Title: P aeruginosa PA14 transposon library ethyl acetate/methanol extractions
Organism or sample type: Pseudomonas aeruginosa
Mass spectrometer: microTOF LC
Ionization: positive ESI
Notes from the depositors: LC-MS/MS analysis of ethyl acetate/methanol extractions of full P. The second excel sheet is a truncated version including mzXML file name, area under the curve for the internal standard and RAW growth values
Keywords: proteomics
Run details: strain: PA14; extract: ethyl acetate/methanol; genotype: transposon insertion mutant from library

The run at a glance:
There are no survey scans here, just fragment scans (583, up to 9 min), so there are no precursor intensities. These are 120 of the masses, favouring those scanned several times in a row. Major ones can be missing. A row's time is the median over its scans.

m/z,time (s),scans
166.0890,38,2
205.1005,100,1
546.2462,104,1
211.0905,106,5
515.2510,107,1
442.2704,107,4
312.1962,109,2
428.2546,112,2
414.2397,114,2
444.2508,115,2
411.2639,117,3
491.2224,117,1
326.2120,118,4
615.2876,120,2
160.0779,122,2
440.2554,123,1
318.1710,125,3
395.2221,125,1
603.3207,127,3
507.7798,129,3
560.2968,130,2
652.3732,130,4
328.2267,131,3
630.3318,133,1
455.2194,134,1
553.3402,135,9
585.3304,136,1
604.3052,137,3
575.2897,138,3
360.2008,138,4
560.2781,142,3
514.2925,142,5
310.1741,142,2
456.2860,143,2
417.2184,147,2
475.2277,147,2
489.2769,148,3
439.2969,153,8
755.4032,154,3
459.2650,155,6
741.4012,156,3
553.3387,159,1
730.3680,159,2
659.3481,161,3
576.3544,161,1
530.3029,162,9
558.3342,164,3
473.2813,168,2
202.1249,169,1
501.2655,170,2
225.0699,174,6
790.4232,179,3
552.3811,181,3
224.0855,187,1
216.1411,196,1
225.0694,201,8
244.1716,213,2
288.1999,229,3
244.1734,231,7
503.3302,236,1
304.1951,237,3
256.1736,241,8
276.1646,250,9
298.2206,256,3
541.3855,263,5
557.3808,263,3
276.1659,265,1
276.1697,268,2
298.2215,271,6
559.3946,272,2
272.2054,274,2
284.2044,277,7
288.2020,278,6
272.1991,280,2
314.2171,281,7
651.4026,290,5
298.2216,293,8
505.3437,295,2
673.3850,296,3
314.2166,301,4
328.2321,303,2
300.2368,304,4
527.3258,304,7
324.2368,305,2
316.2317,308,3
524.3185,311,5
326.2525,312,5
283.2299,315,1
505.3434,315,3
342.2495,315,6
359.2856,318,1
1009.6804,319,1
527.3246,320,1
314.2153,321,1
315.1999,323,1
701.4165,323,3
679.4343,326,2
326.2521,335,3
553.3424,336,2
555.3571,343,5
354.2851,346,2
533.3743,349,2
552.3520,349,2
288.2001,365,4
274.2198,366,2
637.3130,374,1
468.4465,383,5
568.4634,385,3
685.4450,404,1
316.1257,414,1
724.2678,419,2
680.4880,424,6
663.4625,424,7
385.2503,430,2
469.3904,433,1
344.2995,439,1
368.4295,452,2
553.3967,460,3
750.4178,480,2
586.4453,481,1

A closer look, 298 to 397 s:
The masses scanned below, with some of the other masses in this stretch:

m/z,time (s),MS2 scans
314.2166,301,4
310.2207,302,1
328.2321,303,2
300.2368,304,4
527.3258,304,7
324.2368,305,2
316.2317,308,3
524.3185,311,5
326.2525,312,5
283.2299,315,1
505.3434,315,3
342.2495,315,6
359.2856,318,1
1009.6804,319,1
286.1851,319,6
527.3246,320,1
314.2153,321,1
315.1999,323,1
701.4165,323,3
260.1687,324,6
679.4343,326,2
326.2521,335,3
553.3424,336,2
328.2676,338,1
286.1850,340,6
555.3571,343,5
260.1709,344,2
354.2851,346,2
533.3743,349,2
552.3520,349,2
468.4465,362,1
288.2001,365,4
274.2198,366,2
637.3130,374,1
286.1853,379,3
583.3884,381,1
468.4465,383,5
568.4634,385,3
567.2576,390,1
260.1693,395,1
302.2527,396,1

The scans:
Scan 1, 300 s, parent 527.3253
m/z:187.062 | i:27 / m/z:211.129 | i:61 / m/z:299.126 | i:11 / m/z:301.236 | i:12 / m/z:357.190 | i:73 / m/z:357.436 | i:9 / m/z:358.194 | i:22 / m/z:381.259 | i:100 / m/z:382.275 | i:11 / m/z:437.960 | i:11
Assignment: Tentatively Rha-C10-C10, CCCCCCCC(CC(=O)O)OC(=O)CC(CCCCCCC)OC1OC(C)C(O)C(O)C1O or a related isomer (C26H48O9, [M+Na]+). This scan alone may not settle the call.
Ranked candidates for C26H48O9 [M+Na]+: 40% Rha-C10-C10, CCCCCCCC(CC(=O)O)OC(=O)CC(CCCCCCC)OC1OC(C)C(O)C(O)C1O | 60% something else
Peaks: 211.129 C10H20NaO3+ | 301.236 C17H33O4+ | 381.259 C20H38NaO5+

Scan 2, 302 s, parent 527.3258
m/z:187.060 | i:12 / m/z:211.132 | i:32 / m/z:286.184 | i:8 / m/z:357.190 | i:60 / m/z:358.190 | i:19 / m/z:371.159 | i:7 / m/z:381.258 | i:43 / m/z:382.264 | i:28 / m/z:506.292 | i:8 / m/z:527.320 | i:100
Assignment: Tentatively Rha-C10-C10, CCCCCCCC(CC(=O)O)OC(=O)CC(CCCCCCC)OC1OC(C)C(O)C(O)C1O or a related isomer (C26H48O9, [M+Na]+). This scan alone may not settle the call.
Ranked candidates for C26H48O9 [M+Na]+: 40% Rha-C10-C10, CCCCCCCC(CC(=O)O)OC(=O)CC(CCCCCCC)OC1OC(C)C(O)C(O)C1O | 60% something else
Peaks: 381.258 C20H38NaO5+ | 527.320 C26H48NaO9+ precursor

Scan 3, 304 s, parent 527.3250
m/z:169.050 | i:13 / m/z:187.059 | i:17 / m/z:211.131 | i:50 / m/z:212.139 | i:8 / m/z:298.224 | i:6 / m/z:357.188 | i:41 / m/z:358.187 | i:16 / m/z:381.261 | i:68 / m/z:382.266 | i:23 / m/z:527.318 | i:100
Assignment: Likely Rha-C10-C10, CCCCCCCC(CC(=O)O)OC(=O)CC(CCCCCCC)OC1OC(C)C(O)C(O)C1O or a close isomer (C26H48O9, [M+Na]+).
Peaks: 169.050 C8H9O4+ | 381.261 C20H38NaO5+ | 527.318 C26H48NaO9+ precursor

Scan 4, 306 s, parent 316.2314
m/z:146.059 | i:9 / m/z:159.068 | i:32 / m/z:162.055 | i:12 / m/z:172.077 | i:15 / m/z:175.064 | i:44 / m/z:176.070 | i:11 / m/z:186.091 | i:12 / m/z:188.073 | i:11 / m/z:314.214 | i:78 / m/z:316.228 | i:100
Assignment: C20H30NO2+; most likely C20H29NO2 as [M+H]+. No structure assigned.
Ranked candidates for C20H29NO2 [M+H]+: 46% 1-hydroxy-2-undecylquinolin-4-one, CCCCCCCCCCCc1cc(=O)c2ccccc2n1O | 6% 3-hydroxy-2-undecyl-1H-quinolin-4-one, CCCCCCCCCCCc1[nH]c2ccccc2c(=O)c1O | 4% 2-decyl-1-hydroxy-3-methylquinolin-4-one, CCCCCCCCCCc1c(C)c(=O)c2ccccc2n1O | 44% something else
Peaks: 146.059 C9H8NO+ | 162.055 C9H8NO2+ | 172.077 C11H10NO+ | 186.091 C12H12NO+ | 316.228 C20H30NO2+ precursor

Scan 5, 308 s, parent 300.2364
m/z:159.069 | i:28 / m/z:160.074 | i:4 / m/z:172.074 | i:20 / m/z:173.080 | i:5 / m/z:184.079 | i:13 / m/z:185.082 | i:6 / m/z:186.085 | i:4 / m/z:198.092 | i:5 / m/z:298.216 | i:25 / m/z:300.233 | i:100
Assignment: Likely 2-Undecyl-4(1H)-quinolinone, CCCCCCCCCCCc1cc(=O)c2ccccc2[nH]1 or a close isomer (C20H29NO, [M+H]+).

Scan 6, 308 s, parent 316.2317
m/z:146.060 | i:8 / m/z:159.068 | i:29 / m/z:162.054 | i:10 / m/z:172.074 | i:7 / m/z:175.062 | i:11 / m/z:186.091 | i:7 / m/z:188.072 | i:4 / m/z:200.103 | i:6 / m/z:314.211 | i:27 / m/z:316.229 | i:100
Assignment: C20H30NO2+; most likely C20H29NO2 as [M+H]+. No structure assigned.
Peaks: 146.060 C9H8NO+ | 162.054 C9H8NO2+ | 172.074 C11H10NO+ | 186.091 C12H12NO+ | 188.072 C11H10NO2+ | 316.229 C20H30NO2+ precursor

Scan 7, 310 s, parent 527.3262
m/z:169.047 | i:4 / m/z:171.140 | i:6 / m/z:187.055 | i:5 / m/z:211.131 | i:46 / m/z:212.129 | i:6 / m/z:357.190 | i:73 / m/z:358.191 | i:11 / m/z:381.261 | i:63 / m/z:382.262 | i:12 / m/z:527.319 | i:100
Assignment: Likely Rha-C10-C10, CCCCCCCC(CC(=O)O)OC(=O)CC(CCCCCCC)OC1OC(C)C(O)C(O)C1O or a close isomer (C26H48O9, [M+Na]+).
Peaks: 169.047 C6H10NaO4+ | 381.261 C20H38NaO5+ | 527.319 C26H48NaO9+ precursor

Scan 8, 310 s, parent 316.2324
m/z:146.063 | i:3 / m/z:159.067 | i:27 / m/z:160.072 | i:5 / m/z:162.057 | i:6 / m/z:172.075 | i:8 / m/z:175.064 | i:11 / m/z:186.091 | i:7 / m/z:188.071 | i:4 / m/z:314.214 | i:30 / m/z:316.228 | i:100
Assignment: Ion formula probably C20H30NO2+.
Peaks: 172.075 C11H10NO+ | 186.091 C12H12NO+ | 188.071 C11H10NO2+ | 316.228 C20H30NO2+ precursor

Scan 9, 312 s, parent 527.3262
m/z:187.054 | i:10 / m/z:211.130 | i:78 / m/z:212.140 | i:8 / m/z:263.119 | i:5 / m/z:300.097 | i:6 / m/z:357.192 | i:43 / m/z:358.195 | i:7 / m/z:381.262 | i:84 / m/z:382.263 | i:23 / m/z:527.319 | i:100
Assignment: Likely Rha-C10-C10, CCCCCCCC(CC(=O)O)OC(=O)CC(CCCCCCC)OC1OC(C)C(O)C(O)C1O or a close isomer (C26H48O9, [M+Na]+).

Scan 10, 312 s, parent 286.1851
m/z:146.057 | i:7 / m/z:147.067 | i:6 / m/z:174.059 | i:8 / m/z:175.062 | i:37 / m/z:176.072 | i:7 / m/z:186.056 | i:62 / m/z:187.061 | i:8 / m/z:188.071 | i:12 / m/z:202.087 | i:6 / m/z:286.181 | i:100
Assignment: Likely calcium adduct ion: CaC15H29NNa+.

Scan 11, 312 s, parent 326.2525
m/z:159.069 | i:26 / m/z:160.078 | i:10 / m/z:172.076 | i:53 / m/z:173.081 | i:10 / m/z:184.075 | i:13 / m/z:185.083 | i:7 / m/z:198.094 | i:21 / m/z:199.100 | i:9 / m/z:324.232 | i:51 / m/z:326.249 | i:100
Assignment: C22H32NO+; most likely C22H31NO as [M+H]+. No structure assigned.
Ranked candidates for C22H31NO [M+H]+: 14% 3-[(E)-dodec-1-enyl]-2-methyl-1H-quinolin-4-one, CCCCCCCCCCC=Cc1c(C)[nH]c2ccccc2c1=O | 7% 2-[(E)-tridec-4-enyl]-1H-quinolin-4-one, CCCCCCCCC=CCCCc1cc(=O)c2ccccc2[nH]1 | 5% 2-[(Z)-dodec-5-enyl]-1-methylquinolin-4-one, CCCCCCC=CCCCCc1cc(=O)c2ccccc2n1C | 4% 2-[(E)-dodec-1-enyl]-1-methylquinolin-4-one, CCCCCCCCCCC=Cc1cc(=O)c2ccccc2n1C | 3% 1-ethyl-2-[(E)-undec-1-enyl]quinolin-4-one, CCCCCCCCCC=Cc1cc(=O)c2ccccc2n1CC | 67% something else
Peaks: 160.078 C10H10NO+ | 172.076 C11H10NO+ | 184.075 C12H10NO+ | 326.249 C22H32NO+ precursor

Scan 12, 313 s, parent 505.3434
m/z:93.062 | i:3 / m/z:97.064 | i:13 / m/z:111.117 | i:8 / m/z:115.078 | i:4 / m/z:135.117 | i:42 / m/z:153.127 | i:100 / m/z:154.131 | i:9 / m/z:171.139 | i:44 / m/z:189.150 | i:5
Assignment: Likely Rha-C10-C10, CCCCCCCC(CC(=O)O)OC(=O)CC(CCCCCCC)OC1OC(C)C(O)C(O)C1O or a close isomer (C26H48O9, [M+H]+).
Peaks: 97.064 C6H9O+ | 111.117 C8H15+ | 135.117 C10H15+ | 153.127 C10H17O+ | 171.139 C10H19O2+ | 189.150 C10H21O3+

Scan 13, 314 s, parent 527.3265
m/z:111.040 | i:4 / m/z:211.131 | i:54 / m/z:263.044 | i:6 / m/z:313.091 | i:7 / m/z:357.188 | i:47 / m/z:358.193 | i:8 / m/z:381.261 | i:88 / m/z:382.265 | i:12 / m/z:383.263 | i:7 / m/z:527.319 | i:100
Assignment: Likely Rha-C10-C10, CCCCCCCC(CC(=O)O)OC(=O)CC(CCCCCCC)OC1OC(C)C(O)C(O)C1O or a close isomer (C26H48O9, [M+Na]+). Likely class: Fatty Acyls.
Peaks: 111.040 C4H8NaO2+ | 313.091 C12H18NaO8+ | 381.261 C20H38NaO5+ | 527.319 C26H48NaO9+ precursor

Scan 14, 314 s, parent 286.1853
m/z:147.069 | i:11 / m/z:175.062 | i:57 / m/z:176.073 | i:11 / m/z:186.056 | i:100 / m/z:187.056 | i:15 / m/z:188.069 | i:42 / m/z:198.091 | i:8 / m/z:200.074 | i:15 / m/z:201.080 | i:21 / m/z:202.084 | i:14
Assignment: Likely calcium adduct ion: CaC15H29NNa+.

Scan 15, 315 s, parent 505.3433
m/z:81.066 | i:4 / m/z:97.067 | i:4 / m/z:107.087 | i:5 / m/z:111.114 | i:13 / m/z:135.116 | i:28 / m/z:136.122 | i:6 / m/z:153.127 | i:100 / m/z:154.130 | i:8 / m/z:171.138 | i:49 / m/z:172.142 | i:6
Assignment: Likely Rha-C10-C10, CCCCCCCC(CC(=O)O)OC(=O)CC(CCCCCCC)OC1OC(C)C(O)C(O)C1O or a close isomer (C26H48O9, [M+H]+).
Peaks: 107.087 C8H11+ | 135.116 C10H15+ | 153.127 C10H17O+ | 171.138 C10H19O2+

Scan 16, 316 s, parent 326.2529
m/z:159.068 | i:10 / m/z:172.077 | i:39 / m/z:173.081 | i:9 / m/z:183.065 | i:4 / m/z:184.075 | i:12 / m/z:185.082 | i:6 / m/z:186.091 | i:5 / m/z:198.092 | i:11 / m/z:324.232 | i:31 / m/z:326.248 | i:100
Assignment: C22H32NO+; most likely C22H31NO as [M+H]+. No structure assigned.
Ranked candidates for C22H31NO [M+H]+: 14% 3-[(E)-dodec-1-enyl]-2-methyl-1H-quinolin-4-one, CCCCCCCCCCC=Cc1c(C)[nH]c2ccccc2c1=O | 7% 2-[(E)-tridec-4-enyl]-1H-quinolin-4-one, CCCCCCCCC=CCCCc1cc(=O)c2ccccc2[nH]1 | 5% 2-[(Z)-dodec-5-enyl]-1-methylquinolin-4-one, CCCCCCC=CCCCCc1cc(=O)c2ccccc2n1C | 4% 2-[(E)-dodec-1-enyl]-1-methylquinolin-4-one, CCCCCCCCCCC=Cc1cc(=O)c2ccccc2n1C | 3% 1-ethyl-2-[(E)-undec-1-enyl]quinolin-4-one, CCCCCCCCCC=Cc1cc(=O)c2ccccc2n1CC | 67% something else
Peaks: 172.077 C11H10NO+ | 184.075 C12H10NO+ | 186.091 C12H12NO+ | 198.092 C13H12NO+ | 326.248 C22H32NO+ precursor

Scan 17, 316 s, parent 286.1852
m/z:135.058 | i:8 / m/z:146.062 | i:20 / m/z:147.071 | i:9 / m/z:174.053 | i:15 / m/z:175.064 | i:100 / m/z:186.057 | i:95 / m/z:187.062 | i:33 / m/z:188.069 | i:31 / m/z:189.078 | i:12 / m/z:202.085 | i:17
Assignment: Likely calcium adduct ion: CaC17H28N+.

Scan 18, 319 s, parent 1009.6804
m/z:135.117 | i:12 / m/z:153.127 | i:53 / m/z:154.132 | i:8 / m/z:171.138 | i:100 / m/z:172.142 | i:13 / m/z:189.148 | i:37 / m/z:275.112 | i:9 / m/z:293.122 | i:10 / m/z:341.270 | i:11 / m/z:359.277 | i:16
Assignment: Appears at about the same time as scan 12, and together they fit one molecule, C26H48O9, as [M+H]+ there and [2M+H]+ here. Tentatively Rha-C10-C10, CCCCCCCC(CC(=O)O)OC(=O)CC(CCCCCCC)OC1OC(C)C(O)C(O)C1O or a related isomer (C26H48O9, [2M+H]+). Another ion of the same compound would help confirm this.
Peaks: 135.117 C10H15+ | 153.127 C10H17O+ | 171.138 C10H19O2+ | 189.148 C10H21O3+ | 275.112 C12H19O7+ | 293.122 C12H21O8+ | 341.270 C20H37O4+

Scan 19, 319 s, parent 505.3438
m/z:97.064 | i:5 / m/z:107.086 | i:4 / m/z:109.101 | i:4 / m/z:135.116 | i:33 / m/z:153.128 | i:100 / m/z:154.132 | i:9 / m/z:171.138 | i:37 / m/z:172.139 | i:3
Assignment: Likely Rha-C10-C10, CCCCCCCC(CC(=O)O)OC(=O)CC(CCCCCCC)OC1OC(C)C(O)C(O)C1O or a close isomer (C26H48O9, [M+H]+). Likely class: Fatty Acyls.
Peaks: 97.064 C6H9O+ | 107.086 C8H11+ | 135.116 C10H15+ | 153.128 C10H17O+ | 171.138 C10H19O2+

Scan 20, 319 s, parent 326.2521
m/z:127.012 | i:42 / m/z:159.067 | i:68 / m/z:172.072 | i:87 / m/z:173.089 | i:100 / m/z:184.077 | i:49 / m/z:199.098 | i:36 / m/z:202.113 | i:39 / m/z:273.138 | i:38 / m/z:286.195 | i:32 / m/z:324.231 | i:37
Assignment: Ion formula probably C22H32NO+. This scan alone may not settle the call.

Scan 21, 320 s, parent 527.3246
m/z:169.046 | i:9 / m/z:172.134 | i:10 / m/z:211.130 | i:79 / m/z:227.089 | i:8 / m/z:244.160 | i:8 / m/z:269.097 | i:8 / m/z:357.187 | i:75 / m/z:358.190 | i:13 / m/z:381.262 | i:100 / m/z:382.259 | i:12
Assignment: Likely Rha-C10-C10, CCCCCCCC(CC(=O)O)OC(=O)CC(CCCCCCC)OC1OC(C)C(O)C(O)C1O or a close isomer (C26H48O9, [M+Na]+).
Peaks: 169.046 C6H10NaO4+ | 211.130 C10H20NaO3+ | 381.262 C20H38NaO5+

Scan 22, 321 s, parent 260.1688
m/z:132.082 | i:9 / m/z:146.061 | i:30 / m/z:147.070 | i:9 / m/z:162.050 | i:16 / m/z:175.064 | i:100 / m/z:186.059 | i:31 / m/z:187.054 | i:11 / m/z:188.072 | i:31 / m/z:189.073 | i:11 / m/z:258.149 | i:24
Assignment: Tentatively 2-heptyl-3-hydroxy-4(1H)-Quinolone, CCCCCCCc1nc2ccccc2c(O)c1O (C16H21NO2, [M+H]+).
Ranked candidates for C16H21NO2 [M+H]+: 53% 2-heptyl-3-hydroxy-4(1H)-Quinolone, CCCCCCCc1nc2ccccc2c(O)c1O | 47% something else
Peaks: 132.082 C9H10N+ | 146.061 C9H8NO+ | 188.072 C11H10NO2+ (C5H12 lost)

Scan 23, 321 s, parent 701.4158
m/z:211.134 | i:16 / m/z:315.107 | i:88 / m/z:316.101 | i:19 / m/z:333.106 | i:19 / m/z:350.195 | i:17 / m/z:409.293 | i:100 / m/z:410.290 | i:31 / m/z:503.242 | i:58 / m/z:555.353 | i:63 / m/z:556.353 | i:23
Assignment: Ion formula probably C34H62NaO13+. This scan alone may not settle the call.
Peaks: 211.134 C12H19O3+ | 503.242 C22H40NaO11+

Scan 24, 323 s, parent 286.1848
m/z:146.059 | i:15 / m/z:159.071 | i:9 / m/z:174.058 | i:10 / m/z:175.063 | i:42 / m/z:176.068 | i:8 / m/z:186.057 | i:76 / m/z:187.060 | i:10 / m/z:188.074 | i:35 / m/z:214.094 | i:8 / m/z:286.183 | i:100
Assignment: Likely calcium adduct ion: CaC17H28N+.

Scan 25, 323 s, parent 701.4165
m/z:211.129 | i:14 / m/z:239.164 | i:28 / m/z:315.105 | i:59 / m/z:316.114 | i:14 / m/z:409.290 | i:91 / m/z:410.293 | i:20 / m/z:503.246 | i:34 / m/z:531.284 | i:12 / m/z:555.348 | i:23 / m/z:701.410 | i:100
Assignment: C34H62NaO13+; most likely C34H62O13 as [M+Na]+. No structure assigned.
Peaks: 211.129 C10H20NaO3+ | 531.284 C26H43O11+ | 555.348 C28H52NaO9+ | 701.410 C34H62NaO13+ precursor

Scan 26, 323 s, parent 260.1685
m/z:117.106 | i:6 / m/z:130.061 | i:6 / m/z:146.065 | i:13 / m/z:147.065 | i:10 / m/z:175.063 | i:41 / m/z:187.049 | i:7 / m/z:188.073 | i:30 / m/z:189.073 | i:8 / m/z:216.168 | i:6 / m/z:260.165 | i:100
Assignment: Likely calcium adduct ion: CaC15H26N+. This scan alone may not settle the call.

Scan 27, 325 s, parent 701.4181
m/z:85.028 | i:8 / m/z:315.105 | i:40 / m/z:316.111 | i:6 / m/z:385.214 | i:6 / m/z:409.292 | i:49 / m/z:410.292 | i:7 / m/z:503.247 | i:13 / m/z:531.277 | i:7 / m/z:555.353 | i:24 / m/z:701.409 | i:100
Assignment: C34H62NaO13+; most likely C34H62O13 as [M+Na]+. No structure assigned.

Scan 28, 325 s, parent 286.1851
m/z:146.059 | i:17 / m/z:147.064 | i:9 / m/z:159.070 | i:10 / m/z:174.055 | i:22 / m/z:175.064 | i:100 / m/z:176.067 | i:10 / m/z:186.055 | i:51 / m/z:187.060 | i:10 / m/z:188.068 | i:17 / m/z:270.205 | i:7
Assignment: Likely calcium adduct ion: CaC15H29NNa+. This scan alone may not settle the call.

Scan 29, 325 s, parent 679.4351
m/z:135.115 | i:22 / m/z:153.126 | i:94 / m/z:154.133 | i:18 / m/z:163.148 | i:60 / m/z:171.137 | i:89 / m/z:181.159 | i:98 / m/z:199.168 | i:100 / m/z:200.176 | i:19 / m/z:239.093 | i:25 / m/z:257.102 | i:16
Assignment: Comes out with scan 25, and the two masses fit one molecule, C34H62O13, as [M+Na]+ there and [M+H]+ here. Tentatively CCCCCCCCCC(CC(=O)OC(CCCCCCC)CC(=O)O)OC1OC(C)C(O)C(O)C1OC1OC(C)C(O)C(O)C1O or a related isomer (C34H62O13, [M+H]+). Likely class: Fatty Acyls.
Ranked candidates for C34H62O13 [M+H]+: 18% CCCCCCCCCC(CC(=O)OC(CCCCCCC)CC(=O)O)OC1OC(C)C(O)C(O)C1OC1OC(C)C(O)C(O)C1O | 14% CCCCCCCCCC(CC(=O)O)OC(=O)CC(CCCCCCC)OC1OC(C)C(O)C(O)C1OC1OC(C)C(O)C(O)C1O | 68% something else
Peaks: 135.115 C10H15+ | 153.126 C10H17O+ | 163.148 C12H19+ | 171.137 C10H19O2+ | 181.159 C12H21O+ | 199.168 C12H23O2+ | 239.093 C12H15O5+ | 257.102 C12H17O6+

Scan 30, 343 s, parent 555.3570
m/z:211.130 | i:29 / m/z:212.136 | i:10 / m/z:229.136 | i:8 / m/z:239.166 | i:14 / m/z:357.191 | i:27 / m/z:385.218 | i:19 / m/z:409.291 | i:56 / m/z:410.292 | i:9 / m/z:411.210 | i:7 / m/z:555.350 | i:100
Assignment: Tentatively CCCCCCCCCC(CC(=O)O)OC(=O)CC(CCCCCCC)OC1OC(C)C(O)C(O)C1O or a related isomer (C28H52O9, [M+Na]+).
Ranked candidates for C28H52O9 [M+Na]+: 41% CCCCCCCCCC(CC(=O)O)OC(=O)CC(CCCCCCC)OC1OC(C)C(O)C(O)C1O | 14% CCCCCCCCCC(CC(=O)OC(CCCCCCC)CC(=O)O)OC1OC(C)C(O)C(O)C1O | 45% something else
Peaks: 211.130 C10H20NaO3+ | 239.166 C14H23O3+ | 409.291 C22H42NaO5+ | 555.350 C28H52NaO9+ precursor

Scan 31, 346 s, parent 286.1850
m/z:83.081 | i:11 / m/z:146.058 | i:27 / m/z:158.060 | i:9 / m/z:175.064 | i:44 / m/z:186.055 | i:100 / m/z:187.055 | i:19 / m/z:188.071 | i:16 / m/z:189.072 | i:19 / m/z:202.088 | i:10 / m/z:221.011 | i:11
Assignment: Likely calcium adduct ion: CaC15H29NNa+. This scan alone may not settle the call.

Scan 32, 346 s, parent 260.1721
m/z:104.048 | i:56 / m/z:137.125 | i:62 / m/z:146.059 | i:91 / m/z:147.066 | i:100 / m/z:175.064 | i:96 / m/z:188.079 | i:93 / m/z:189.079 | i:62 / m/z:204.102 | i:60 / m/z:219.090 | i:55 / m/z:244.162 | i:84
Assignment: Likely calcium adduct ion: CaC15H26N+. This scan alone may not settle the call.

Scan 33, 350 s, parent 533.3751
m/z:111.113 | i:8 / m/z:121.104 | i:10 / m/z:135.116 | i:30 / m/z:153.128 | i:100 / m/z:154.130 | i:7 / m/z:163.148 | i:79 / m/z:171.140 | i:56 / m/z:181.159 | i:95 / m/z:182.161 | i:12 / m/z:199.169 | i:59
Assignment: Tentatively CCCCCCCCCC(CC(=O)OC(CCCCCCC)CC(=O)O)OC1OC(C)C(O)C(O)C1O or a related isomer (C28H52O9, [M+H]+). Likely class: Fatty Acyls.
Ranked candidates for C28H52O9 [M+H]+: 26% CCCCCCCCCC(CC(=O)OC(CCCCCCC)CC(=O)O)OC1OC(C)C(O)C(O)C1O | 18% CCCCCCCCCC(CC(=O)O)OC(=O)CC(CCCCCCC)OC1OC(C)C(O)C(O)C1O | 56% something else
Peaks: 135.116 C10H15+ | 153.128 C10H17O+ | 163.148 C12H19+ | 181.159 C12H21O+ | 199.169 C12H23O2+

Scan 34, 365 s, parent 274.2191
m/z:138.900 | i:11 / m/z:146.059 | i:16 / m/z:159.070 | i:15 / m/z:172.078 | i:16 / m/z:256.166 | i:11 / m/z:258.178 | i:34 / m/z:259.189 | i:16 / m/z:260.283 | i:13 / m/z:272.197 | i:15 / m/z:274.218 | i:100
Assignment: The ion is C18H28NO+. This scan alone may not settle the call. Some main peaks are unassigned, so the spectrum may be mixed.

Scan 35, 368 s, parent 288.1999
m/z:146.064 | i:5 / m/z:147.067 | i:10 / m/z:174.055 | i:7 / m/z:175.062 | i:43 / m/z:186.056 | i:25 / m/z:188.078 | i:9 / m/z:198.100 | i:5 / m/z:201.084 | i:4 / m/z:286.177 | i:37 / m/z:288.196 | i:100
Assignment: Ion formula probably C18H26NO2+. This scan alone may not settle the call.

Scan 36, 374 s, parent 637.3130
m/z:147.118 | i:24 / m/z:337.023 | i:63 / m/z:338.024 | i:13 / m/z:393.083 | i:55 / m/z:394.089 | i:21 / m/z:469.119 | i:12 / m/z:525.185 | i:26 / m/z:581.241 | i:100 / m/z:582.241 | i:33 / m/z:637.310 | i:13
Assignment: Ion formula probably C33H51O8P2+.
Ranked candidates for C33H50O8P2 [M+H]+: 47% CC(C)(C)c1ccc(OP2(=O)OCC3(CO2)COP(=O)(Oc2ccc(C(C)(C)C)cc2C(C)(C)C)OC3)c(C(C)(C)C)c1 | 53% something else
Peaks: 147.118 C11H15+ | 393.083 C15H23O8P2+ | 469.119 C21H27O8P2+ | 525.185 C25H35O8P2+ | 581.241 C29H43O8P2+ (C4H8 lost) | 637.310 C33H51O8P2+ precursor

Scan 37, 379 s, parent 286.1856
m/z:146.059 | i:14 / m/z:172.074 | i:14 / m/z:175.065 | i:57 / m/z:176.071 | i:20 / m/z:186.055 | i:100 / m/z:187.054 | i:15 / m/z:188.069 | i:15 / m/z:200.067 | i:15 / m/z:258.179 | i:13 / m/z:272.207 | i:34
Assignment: Likely calcium adduct ion: CaC17H28N+. This scan alone may not settle the call.

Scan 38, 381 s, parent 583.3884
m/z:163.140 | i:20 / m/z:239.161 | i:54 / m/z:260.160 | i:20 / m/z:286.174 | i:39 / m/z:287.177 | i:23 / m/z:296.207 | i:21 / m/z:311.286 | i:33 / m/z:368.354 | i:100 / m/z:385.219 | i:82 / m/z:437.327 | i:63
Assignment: C30H56NaO9+; most likely C30H56O9 as [M+Na]+. No structure assigned. This scan alone may not settle the call.
Ranked candidates for C30H56O9 [M+Na]+: 40% CCCCCCCCCC(CC(=O)O)OC(=O)CC(CCCCCCCCC)OC1OC(C)C(O)C(O)C1O | 60% something else

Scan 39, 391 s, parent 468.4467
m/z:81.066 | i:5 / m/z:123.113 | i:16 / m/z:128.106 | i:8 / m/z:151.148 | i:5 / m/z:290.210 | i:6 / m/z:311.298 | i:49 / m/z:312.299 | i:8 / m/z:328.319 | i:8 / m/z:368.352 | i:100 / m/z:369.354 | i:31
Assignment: Tentatively CCCCCCCCCCCCCCCCCC(=O)OCCN1C(C)(C)CC(O)CC1(C)C or a related isomer (C29H57NO3, [M+H]+). This scan alone may not settle the call.
Peaks: 128.106 C7H14NO+ | 151.148 C11H19+ | 311.298 C20H39O2+ | 328.319 C20H42NO2+ | 368.352 C23H46NO2+

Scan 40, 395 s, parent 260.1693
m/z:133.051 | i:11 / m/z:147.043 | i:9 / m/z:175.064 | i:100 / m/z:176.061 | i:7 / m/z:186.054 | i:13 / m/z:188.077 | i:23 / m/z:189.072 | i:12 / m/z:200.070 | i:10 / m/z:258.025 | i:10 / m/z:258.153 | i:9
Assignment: Likely calcium adduct ion: CaC15H26N+.

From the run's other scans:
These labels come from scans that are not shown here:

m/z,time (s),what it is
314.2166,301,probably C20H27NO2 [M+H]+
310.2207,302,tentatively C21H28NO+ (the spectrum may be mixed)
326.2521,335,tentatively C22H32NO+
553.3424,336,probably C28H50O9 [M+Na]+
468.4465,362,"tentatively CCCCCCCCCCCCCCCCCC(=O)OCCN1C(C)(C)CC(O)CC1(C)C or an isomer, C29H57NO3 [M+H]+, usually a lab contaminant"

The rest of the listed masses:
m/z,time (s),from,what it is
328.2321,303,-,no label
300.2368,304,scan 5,"likely 2-Undecyl-4(1H)-quinolinone or an isomer, C20H29NO [M+H]+"
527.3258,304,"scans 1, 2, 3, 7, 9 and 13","likely Rha-C10-C10 or an isomer, C26H48O9 [M+Na]+"
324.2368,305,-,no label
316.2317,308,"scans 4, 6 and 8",probably C20H29NO2 [M+H]+
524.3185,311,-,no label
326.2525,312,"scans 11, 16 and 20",probably C22H31NO [M+H]+
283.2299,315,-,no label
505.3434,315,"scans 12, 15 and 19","likely Rha-C10-C10 or an isomer, C26H48O9 [M+H]+"
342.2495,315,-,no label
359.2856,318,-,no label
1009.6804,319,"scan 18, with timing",probably [2M+H]+ of the molecule that gives 505.3434 (likely Rha-C10-C10 or an isomer)
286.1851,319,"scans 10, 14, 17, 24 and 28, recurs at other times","probably a calcium adduct ion (perhaps background, or a peak's tail)"
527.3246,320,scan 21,"likely Rha-C10-C10 or an isomer, C26H48O9 [M+Na]+"
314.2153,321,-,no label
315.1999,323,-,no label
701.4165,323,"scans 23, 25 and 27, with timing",probably [M+Na]+ of the molecule that gives 679.4343 (C34H62O13)
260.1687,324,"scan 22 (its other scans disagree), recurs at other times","tentatively 2-heptyl-3-hydroxy-4(1H)-Quinolone, C16H21NO2 [M+H]+ (perhaps background, or a peak's tail)"
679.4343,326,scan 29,"tentatively CCCCCCCCCC(CC(=O)OC(CCCCCCC)CC(=O)O)OC1OC(C)C(O)C(O)C1OC1OC(C)C(O)C(O)C1O or an isomer, C34H62O13 [M+H]+"
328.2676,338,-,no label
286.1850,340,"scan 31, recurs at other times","probably a calcium adduct ion (perhaps background, or a peak's tail)"
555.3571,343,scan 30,"tentatively CCCCCCCCCC(CC(=O)O)OC(=O)CC(CCCCCCC)OC1OC(C)C(O)C(O)C1O or an isomer, C28H52O9 [M+Na]+"
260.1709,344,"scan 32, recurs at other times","probably a calcium adduct ion (perhaps background, or a peak's tail)"
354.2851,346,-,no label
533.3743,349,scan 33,"tentatively CCCCCCCCCC(CC(=O)OC(CCCCCCC)CC(=O)O)OC1OC(C)C(O)C(O)C1O or an isomer, C28H52O9 [M+H]+"
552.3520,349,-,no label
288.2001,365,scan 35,tentatively C18H26NO2+
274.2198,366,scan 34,probably C18H28NO+ (the spectrum may be mixed)
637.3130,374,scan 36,tentatively C33H51O8P2+
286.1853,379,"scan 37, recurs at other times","probably a calcium adduct ion (perhaps background, or a peak's tail)"
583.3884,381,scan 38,probably C30H56O9 [M+Na]+
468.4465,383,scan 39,"tentatively CCCCCCCCCCCCCCCCCC(=O)OCCN1C(C)(C)CC(O)CC1(C)C or an isomer, C29H57NO3 [M+H]+, usually a lab contaminant"
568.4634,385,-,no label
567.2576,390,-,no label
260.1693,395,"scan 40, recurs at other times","probably a calcium adduct ion (perhaps background, or a peak's tail)"
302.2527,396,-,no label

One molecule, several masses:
- At 315 s, 2 masses probably come from one molecule, likely Rha-C10-C10 or an isomer (C26H48O9): 505.3434 [M+H]+ and 1009.6804 [2M+H]+.
- At 326 s, 2 masses probably come from one molecule, tentatively CCCCCCCCCC(CC(=O)OC(CCCCCCC)CC(=O)O)OC1OC(C)C(O)C(O)C1OC1OC(C)C(O)C(O)C1O or an isomer (C34H62O13): 679.4343 [M+H]+ and 701.4165 [M+Na]+.